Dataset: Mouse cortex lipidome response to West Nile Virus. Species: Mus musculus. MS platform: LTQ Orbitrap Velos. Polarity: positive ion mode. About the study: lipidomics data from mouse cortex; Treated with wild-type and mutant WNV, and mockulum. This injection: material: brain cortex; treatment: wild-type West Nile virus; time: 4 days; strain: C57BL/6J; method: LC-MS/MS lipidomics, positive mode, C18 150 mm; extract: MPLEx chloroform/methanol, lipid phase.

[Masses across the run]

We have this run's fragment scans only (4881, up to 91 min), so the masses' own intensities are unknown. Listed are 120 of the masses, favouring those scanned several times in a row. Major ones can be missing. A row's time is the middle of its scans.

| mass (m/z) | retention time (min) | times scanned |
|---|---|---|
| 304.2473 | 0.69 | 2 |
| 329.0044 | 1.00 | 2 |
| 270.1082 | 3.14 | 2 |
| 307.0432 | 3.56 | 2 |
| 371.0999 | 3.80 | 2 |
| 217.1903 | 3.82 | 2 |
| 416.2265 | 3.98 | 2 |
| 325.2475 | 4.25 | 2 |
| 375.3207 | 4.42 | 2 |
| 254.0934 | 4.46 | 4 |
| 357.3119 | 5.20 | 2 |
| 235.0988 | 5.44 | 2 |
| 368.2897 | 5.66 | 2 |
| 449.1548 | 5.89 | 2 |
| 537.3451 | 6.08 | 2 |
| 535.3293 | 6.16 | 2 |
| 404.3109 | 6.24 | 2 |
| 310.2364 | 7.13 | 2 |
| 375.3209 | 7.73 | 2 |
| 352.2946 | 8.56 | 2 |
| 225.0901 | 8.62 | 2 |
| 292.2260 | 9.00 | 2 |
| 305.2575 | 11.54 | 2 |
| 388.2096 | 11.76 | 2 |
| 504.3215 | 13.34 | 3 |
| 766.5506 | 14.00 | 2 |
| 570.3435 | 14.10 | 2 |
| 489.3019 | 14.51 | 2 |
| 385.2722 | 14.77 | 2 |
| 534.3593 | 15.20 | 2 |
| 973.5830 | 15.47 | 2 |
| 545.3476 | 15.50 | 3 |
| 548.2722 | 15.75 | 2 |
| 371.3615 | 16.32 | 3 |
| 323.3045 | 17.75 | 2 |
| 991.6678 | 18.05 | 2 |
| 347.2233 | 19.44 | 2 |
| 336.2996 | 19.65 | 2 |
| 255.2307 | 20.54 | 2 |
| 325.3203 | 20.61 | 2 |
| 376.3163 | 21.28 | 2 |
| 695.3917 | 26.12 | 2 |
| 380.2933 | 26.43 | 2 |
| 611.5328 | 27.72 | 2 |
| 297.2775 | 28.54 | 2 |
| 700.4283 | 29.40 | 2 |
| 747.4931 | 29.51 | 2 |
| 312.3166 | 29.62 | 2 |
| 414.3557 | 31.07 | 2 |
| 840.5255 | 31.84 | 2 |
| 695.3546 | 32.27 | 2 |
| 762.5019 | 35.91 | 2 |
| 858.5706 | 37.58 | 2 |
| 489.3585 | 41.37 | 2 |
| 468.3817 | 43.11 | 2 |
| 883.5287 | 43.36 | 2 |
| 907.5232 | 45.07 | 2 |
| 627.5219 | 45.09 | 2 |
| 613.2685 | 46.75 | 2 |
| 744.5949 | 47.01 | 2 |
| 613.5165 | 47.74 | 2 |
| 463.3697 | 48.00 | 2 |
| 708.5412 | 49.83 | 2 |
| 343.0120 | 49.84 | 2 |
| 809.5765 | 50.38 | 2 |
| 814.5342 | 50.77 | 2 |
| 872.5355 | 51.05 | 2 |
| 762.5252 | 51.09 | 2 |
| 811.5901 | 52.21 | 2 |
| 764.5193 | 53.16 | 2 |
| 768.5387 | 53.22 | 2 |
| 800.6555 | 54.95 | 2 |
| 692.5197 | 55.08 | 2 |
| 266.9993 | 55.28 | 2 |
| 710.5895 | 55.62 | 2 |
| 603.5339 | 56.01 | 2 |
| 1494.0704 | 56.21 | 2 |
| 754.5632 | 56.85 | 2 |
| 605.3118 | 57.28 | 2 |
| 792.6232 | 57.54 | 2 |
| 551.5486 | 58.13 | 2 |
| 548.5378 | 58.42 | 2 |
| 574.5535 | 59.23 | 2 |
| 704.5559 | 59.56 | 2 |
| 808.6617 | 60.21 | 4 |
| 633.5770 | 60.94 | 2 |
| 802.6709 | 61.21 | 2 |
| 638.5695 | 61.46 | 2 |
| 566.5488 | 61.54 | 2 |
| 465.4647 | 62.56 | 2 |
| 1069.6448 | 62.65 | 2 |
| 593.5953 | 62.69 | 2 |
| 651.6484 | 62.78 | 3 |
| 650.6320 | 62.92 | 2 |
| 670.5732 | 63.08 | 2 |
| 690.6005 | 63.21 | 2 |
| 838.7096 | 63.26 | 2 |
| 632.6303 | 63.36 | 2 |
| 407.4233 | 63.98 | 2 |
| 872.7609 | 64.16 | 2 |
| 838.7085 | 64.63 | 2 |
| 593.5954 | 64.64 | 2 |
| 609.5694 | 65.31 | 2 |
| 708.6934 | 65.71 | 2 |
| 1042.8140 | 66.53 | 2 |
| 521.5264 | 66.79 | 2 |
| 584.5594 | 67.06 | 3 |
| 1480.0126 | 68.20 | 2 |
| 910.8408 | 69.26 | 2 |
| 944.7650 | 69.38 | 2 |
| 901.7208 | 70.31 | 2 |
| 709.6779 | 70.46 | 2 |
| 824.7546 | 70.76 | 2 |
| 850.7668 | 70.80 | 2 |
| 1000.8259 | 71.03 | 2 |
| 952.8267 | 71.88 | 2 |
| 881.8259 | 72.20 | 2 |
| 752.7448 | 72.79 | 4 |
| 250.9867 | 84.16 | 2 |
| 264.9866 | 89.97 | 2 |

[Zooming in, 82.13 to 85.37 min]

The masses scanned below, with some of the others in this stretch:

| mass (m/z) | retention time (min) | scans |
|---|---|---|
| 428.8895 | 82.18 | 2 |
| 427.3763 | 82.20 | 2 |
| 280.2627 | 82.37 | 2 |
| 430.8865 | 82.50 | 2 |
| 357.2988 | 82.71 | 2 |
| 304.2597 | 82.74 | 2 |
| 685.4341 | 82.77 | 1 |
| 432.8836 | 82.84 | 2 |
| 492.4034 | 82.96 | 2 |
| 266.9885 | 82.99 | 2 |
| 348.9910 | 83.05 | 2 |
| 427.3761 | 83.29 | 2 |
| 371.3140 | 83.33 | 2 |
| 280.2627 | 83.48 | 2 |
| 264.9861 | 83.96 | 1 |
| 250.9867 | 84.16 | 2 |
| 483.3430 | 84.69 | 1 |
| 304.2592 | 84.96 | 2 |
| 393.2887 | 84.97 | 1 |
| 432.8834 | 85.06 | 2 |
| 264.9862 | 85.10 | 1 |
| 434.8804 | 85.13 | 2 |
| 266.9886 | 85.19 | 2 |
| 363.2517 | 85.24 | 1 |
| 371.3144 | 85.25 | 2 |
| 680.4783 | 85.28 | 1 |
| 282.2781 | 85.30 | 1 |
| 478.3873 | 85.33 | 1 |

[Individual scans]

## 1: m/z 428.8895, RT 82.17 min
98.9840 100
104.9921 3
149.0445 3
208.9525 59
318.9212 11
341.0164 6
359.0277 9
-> Likely Tris(1,3-dichloro-2-propyl) phosphate, O=P(OC(CCl)CCl)(OC(CCl)CCl)OC(CCl)CCl or a close isomer (C9H15Cl6O4P, [M+H]+). Likely class: Organic phosphoric acids and derivatives.
Peaks:
208.9525: C3H8Cl2O4P+
Chance of each structure for C9H15Cl6O4P [M+H]+:
Tris(1,3-dichloro-2-propyl) phosphate, O=P(OC(CCl)CCl)(OC(CCl)CCl)OC(CCl)CCl 0.49
none of these 0.51

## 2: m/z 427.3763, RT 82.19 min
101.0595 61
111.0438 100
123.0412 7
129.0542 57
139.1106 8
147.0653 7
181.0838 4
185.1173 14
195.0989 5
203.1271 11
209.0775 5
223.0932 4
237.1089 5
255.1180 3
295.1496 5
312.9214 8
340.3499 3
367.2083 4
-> Likely formula C26H50O4 ([M+H]+, ion C26H51O4+).
Peaks:
101.0595: C5H9O2+
111.0438: C6H7O2+
129.0542: C6H9O3+
139.1106: C9H15O+
147.0653: C6H11O4+
185.1173: C10H17O3+
203.1271: C10H19O4+
Chance of each structure for C26H50O4 [M+H]+:
bis(8-methylnonyl) hexanedioate, CC(C)CCCCCCCOC(=O)CCCCC(=O)OCCCCCCCC(C)C 0.21
didecyl hexanedioate, CCCCCCCCCCOC(=O)CCCCC(=O)OCCCCCCCCCC 0.08
bis(5-methyl-2-propan-2-ylhexyl) hexanedioate, CC(C)CCC(COC(=O)CCCCC(=O)OCC(CCC(C)C)C(C)C)C(C)C 0.03
none of these 0.68

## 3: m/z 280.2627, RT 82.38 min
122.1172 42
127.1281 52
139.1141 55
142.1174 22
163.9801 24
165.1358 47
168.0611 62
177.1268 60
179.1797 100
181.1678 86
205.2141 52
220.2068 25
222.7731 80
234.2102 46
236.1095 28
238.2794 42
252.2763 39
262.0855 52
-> Best ion formula, uncertain: C18H34NO+. Much of the strong signal is not assigned to this ion.

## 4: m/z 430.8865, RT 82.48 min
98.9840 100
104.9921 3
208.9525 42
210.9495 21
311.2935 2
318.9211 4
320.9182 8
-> Reads as inorganic or metal-containing ion.

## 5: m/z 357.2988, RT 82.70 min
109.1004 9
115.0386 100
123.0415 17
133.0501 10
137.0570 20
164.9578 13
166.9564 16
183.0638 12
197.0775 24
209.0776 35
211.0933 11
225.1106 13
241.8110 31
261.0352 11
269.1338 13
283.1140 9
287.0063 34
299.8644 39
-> Likely formula C21H40O4 ([M+H]+, ion C21H41O4+).

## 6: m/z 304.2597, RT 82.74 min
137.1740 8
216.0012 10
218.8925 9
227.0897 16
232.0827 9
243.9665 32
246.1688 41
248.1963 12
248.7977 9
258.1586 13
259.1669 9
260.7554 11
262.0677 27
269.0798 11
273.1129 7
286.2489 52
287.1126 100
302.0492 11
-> Composition C18H35NNaO+; not identified further. This ion alone may not settle the call. Much of the strong signal is not assigned to this ion.

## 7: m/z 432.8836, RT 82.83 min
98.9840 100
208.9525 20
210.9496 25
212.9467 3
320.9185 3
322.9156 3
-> Reads as inorganic or metal-containing ion.

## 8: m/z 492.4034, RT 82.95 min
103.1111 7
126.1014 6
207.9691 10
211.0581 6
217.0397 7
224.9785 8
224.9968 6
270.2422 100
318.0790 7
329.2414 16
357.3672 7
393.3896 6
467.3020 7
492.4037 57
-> Formula candidates: C30H54NO4+ 0.15. By mass alone: 103.1111 C6H15O+.

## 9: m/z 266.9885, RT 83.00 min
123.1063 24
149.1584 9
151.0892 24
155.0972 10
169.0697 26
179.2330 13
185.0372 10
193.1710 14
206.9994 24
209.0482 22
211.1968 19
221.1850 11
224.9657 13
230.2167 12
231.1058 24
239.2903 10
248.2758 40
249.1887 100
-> Reads as inorganic or metal-containing ion. This scan alone may not settle the call.

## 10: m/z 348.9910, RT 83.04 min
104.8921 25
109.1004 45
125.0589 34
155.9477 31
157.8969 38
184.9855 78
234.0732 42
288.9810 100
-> Reads as inorganic or metal-containing ion.

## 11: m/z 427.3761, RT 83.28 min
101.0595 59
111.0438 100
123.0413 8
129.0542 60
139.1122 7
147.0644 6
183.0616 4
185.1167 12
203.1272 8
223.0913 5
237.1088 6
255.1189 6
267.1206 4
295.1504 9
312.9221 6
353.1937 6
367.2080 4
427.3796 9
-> Likely formula C26H50O4 ([M+H]+, ion C26H51O4+).
Peaks:
101.0595: C5H9O2+
111.0438: C6H7O2+
129.0542: C6H9O3+
139.1122: C9H15O+
147.0644: C6H11O4+
185.1167: C10H17O3+
203.1272: C10H19O4+
427.3796: precursor
Chance of each structure for C26H50O4 [M+H]+:
bis(8-methylnonyl) hexanedioate, CC(C)CCCCCCCOC(=O)CCCCC(=O)OCCCCCCCC(C)C 0.21
didecyl hexanedioate, CCCCCCCCCCOC(=O)CCCCC(=O)OCCCCCCCCCC 0.08
bis(5-methyl-2-propan-2-ylhexyl) hexanedioate, CC(C)CCC(COC(=O)CCCCC(=O)OCC(CCC(C)C)C(C)C)C(C)C 0.03
none of these 0.68

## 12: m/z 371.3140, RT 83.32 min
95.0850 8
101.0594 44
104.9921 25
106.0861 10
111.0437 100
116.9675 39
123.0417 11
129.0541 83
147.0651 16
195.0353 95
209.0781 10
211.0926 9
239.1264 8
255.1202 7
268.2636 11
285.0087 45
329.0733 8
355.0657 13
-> [M+H]+ of C22H42O4; a weak lead is Di(2-ethylhexyl) adipate, CCCCC(CC)COC(=O)CCCCC(=O)OCC(CC)CCCC or something close to it.
Peaks:
95.0850: C7H11+
101.0594: C5H9O2+
111.0437: C6H7O2+
129.0541: C6H9O3+
147.0651: C6H11O4+
Chance of each structure for C22H42O4 [M+H]+:
Di(2-ethylhexyl) adipate, CCCCC(CC)COC(=O)CCCCC(=O)OCC(CC)CCCC 0.38
Dioctyl adipate, CCCCCCCCOC(=O)CCCCC(=O)OCCCCCCCC 0.05
none of these 0.57

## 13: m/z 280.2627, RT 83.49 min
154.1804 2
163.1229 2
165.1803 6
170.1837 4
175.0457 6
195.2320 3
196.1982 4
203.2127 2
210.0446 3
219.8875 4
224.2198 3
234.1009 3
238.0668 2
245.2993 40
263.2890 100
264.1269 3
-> Composition C18H34NO+; not identified further. This scan alone may not settle the call. Much of the strong signal is not assigned to this ion.

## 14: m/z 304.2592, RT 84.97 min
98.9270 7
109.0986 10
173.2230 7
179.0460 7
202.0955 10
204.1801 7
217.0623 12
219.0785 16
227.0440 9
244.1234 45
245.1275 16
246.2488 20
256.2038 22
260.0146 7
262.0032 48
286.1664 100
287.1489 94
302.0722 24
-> Composition C18H35NNaO+; not identified further. This ion alone may not settle the call. Much of the strong signal is not assigned to this ion.

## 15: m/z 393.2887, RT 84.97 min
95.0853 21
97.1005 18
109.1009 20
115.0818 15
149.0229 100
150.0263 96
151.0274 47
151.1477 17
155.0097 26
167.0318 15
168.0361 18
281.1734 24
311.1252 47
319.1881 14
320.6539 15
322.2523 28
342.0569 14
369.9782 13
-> By mass alone: 151.1477 C11H19+, 109.1009 C8H13+, 97.1005 C7H13+, 95.0853 C7H11+.

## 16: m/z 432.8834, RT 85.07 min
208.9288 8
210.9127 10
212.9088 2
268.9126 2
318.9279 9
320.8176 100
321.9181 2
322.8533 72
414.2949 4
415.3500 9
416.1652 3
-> Reads as inorganic or metal-containing ion. This scan alone may not settle the call.

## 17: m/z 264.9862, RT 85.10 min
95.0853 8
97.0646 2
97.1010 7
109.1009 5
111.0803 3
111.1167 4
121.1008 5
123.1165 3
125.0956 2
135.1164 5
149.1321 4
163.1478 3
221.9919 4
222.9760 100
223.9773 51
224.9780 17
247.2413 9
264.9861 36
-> Precursor loses C2H2O to 222.9760.

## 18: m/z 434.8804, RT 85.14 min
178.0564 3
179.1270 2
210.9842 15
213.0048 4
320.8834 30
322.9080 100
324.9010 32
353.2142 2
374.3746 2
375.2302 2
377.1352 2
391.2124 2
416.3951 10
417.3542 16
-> Reads as inorganic or metal-containing ion. This scan alone may not settle the call.

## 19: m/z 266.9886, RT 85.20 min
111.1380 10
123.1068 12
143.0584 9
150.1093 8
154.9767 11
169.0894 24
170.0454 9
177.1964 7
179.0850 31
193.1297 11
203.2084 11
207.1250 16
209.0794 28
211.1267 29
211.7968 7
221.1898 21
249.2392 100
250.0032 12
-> Reads as inorganic or metal-containing ion. This scan alone may not settle the call.

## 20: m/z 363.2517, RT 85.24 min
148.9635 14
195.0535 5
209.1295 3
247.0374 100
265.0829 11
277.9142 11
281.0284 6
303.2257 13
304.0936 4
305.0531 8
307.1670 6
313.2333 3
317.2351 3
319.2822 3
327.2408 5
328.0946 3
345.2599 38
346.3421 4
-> Best ion formula, uncertain: C22H35O4+. This scan alone may not settle the call. Much of the strong signal is not assigned to this ion.

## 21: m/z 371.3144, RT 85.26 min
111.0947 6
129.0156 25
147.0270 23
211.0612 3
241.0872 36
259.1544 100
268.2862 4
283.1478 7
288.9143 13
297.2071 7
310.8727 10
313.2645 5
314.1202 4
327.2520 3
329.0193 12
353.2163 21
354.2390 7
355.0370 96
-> Composition C22H43O4+; not identified further. This scan alone may not settle the call. Much of the strong signal is not assigned to this ion.

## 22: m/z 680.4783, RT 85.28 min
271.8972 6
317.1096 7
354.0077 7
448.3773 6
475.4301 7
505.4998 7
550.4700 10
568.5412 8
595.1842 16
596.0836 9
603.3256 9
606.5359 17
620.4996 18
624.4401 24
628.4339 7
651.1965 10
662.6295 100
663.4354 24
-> Best ion formula, uncertain: C42H67NO4P+. This ion alone may not settle the call.

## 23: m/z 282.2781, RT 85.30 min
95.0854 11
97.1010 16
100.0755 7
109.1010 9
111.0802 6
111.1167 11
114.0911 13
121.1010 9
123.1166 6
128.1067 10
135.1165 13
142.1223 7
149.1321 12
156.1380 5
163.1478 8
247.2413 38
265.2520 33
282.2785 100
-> A weak lead: FA 18:1 amide, C18H35NO, [M+H]+.
Peaks:
95.0854: C7H11+
97.1010: C7H13+
100.0755: C5H10NO+
109.1010: C8H13+
111.0802: C7H11O+
111.1167: C8H15+
114.0911: C6H12NO+
121.1010: C9H13+
123.1166: C9H15+
128.1067: C7H14NO+
135.1165: C10H15+
142.1223: C8H16NO+
149.1321: C11H17+
156.1380: C9H18NO+
247.2413: C18H31+ (H2O + NH3 lost)
265.2520: C18H33O+ (NH3 lost)
282.2785: precursor

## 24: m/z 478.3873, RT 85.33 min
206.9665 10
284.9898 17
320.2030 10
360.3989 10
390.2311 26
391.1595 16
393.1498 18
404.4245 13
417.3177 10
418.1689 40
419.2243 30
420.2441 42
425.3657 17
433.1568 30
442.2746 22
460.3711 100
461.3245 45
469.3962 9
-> Best ion formula, uncertain: C29H52NO4+.

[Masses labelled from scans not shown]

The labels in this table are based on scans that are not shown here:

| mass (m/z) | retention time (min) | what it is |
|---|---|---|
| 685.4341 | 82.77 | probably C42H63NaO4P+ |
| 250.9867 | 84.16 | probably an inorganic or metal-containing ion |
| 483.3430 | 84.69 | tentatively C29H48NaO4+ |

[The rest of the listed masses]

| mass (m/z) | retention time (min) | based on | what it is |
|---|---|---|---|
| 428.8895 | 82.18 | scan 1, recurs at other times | likely Tris(1,3-dichloro-2-propyl) phosphate or an isomer, C9H15Cl6O4P [M+H]+, usually a lab contaminant (perhaps background, or a peak's tail) |
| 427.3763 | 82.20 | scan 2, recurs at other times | probably C26H50O4 [M+H]+ (perhaps background, or a peak's tail) |
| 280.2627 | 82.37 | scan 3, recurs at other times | tentatively C18H34NO+ (the spectrum may be mixed) (perhaps background, or a peak's tail) |
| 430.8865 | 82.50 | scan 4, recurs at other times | probably an inorganic or metal-containing ion (perhaps background, or a peak's tail) |
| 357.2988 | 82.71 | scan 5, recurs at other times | probably C21H40O4 [M+H]+ (perhaps background, or a peak's tail) |
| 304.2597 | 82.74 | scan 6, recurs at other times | probably C18H35NNaO+ (the spectrum may be mixed) (perhaps background, or a peak's tail) |
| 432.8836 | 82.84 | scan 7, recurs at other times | probably an inorganic or metal-containing ion (perhaps background, or a peak's tail) |
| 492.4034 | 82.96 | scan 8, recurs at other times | unknown (perhaps background, or a peak's tail) |
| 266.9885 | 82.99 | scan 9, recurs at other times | probably an inorganic or metal-containing ion (perhaps background, or a peak's tail) |
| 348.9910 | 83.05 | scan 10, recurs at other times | probably an inorganic or metal-containing ion (perhaps background, or a peak's tail) |
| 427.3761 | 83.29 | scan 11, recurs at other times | probably C26H50O4 [M+H]+ (perhaps background, or a peak's tail) |
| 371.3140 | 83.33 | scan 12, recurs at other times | tentatively Di(2-ethylhexyl) adipate or an isomer, C22H42O4 [M+H]+, usually a lab contaminant (perhaps background, or a peak's tail) |
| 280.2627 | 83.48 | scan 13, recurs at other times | probably C18H34NO+ (the spectrum may be mixed) (perhaps background, or a peak's tail) |
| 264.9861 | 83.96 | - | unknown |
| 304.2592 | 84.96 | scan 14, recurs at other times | probably C18H35NNaO+ (the spectrum may be mixed) (perhaps background, or a peak's tail) |
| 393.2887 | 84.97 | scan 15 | unknown |
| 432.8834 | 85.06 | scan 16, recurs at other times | probably an inorganic or metal-containing ion (perhaps background, or a peak's tail) |
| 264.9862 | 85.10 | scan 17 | unknown |
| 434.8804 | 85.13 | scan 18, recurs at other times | probably an inorganic or metal-containing ion (perhaps background, or a peak's tail) |
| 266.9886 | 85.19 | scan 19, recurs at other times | probably an inorganic or metal-containing ion (perhaps background, or a peak's tail) |
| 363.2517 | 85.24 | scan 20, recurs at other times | tentatively C22H35O4+ (the spectrum may be mixed) (perhaps background, or a peak's tail) |
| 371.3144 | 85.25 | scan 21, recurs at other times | probably C22H43O4+ (the spectrum may be mixed) (perhaps background, or a peak's tail) |
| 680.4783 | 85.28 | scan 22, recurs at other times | tentatively C42H67NO4P+ (perhaps background, or a peak's tail) |
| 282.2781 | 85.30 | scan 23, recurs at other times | tentatively FA 18:1 amide, C18H35NO [M+H]+, usually a lab contaminant (perhaps background, or a peak's tail) |
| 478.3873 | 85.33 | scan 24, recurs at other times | tentatively C29H52NO4+ (perhaps background, or a peak's tail) |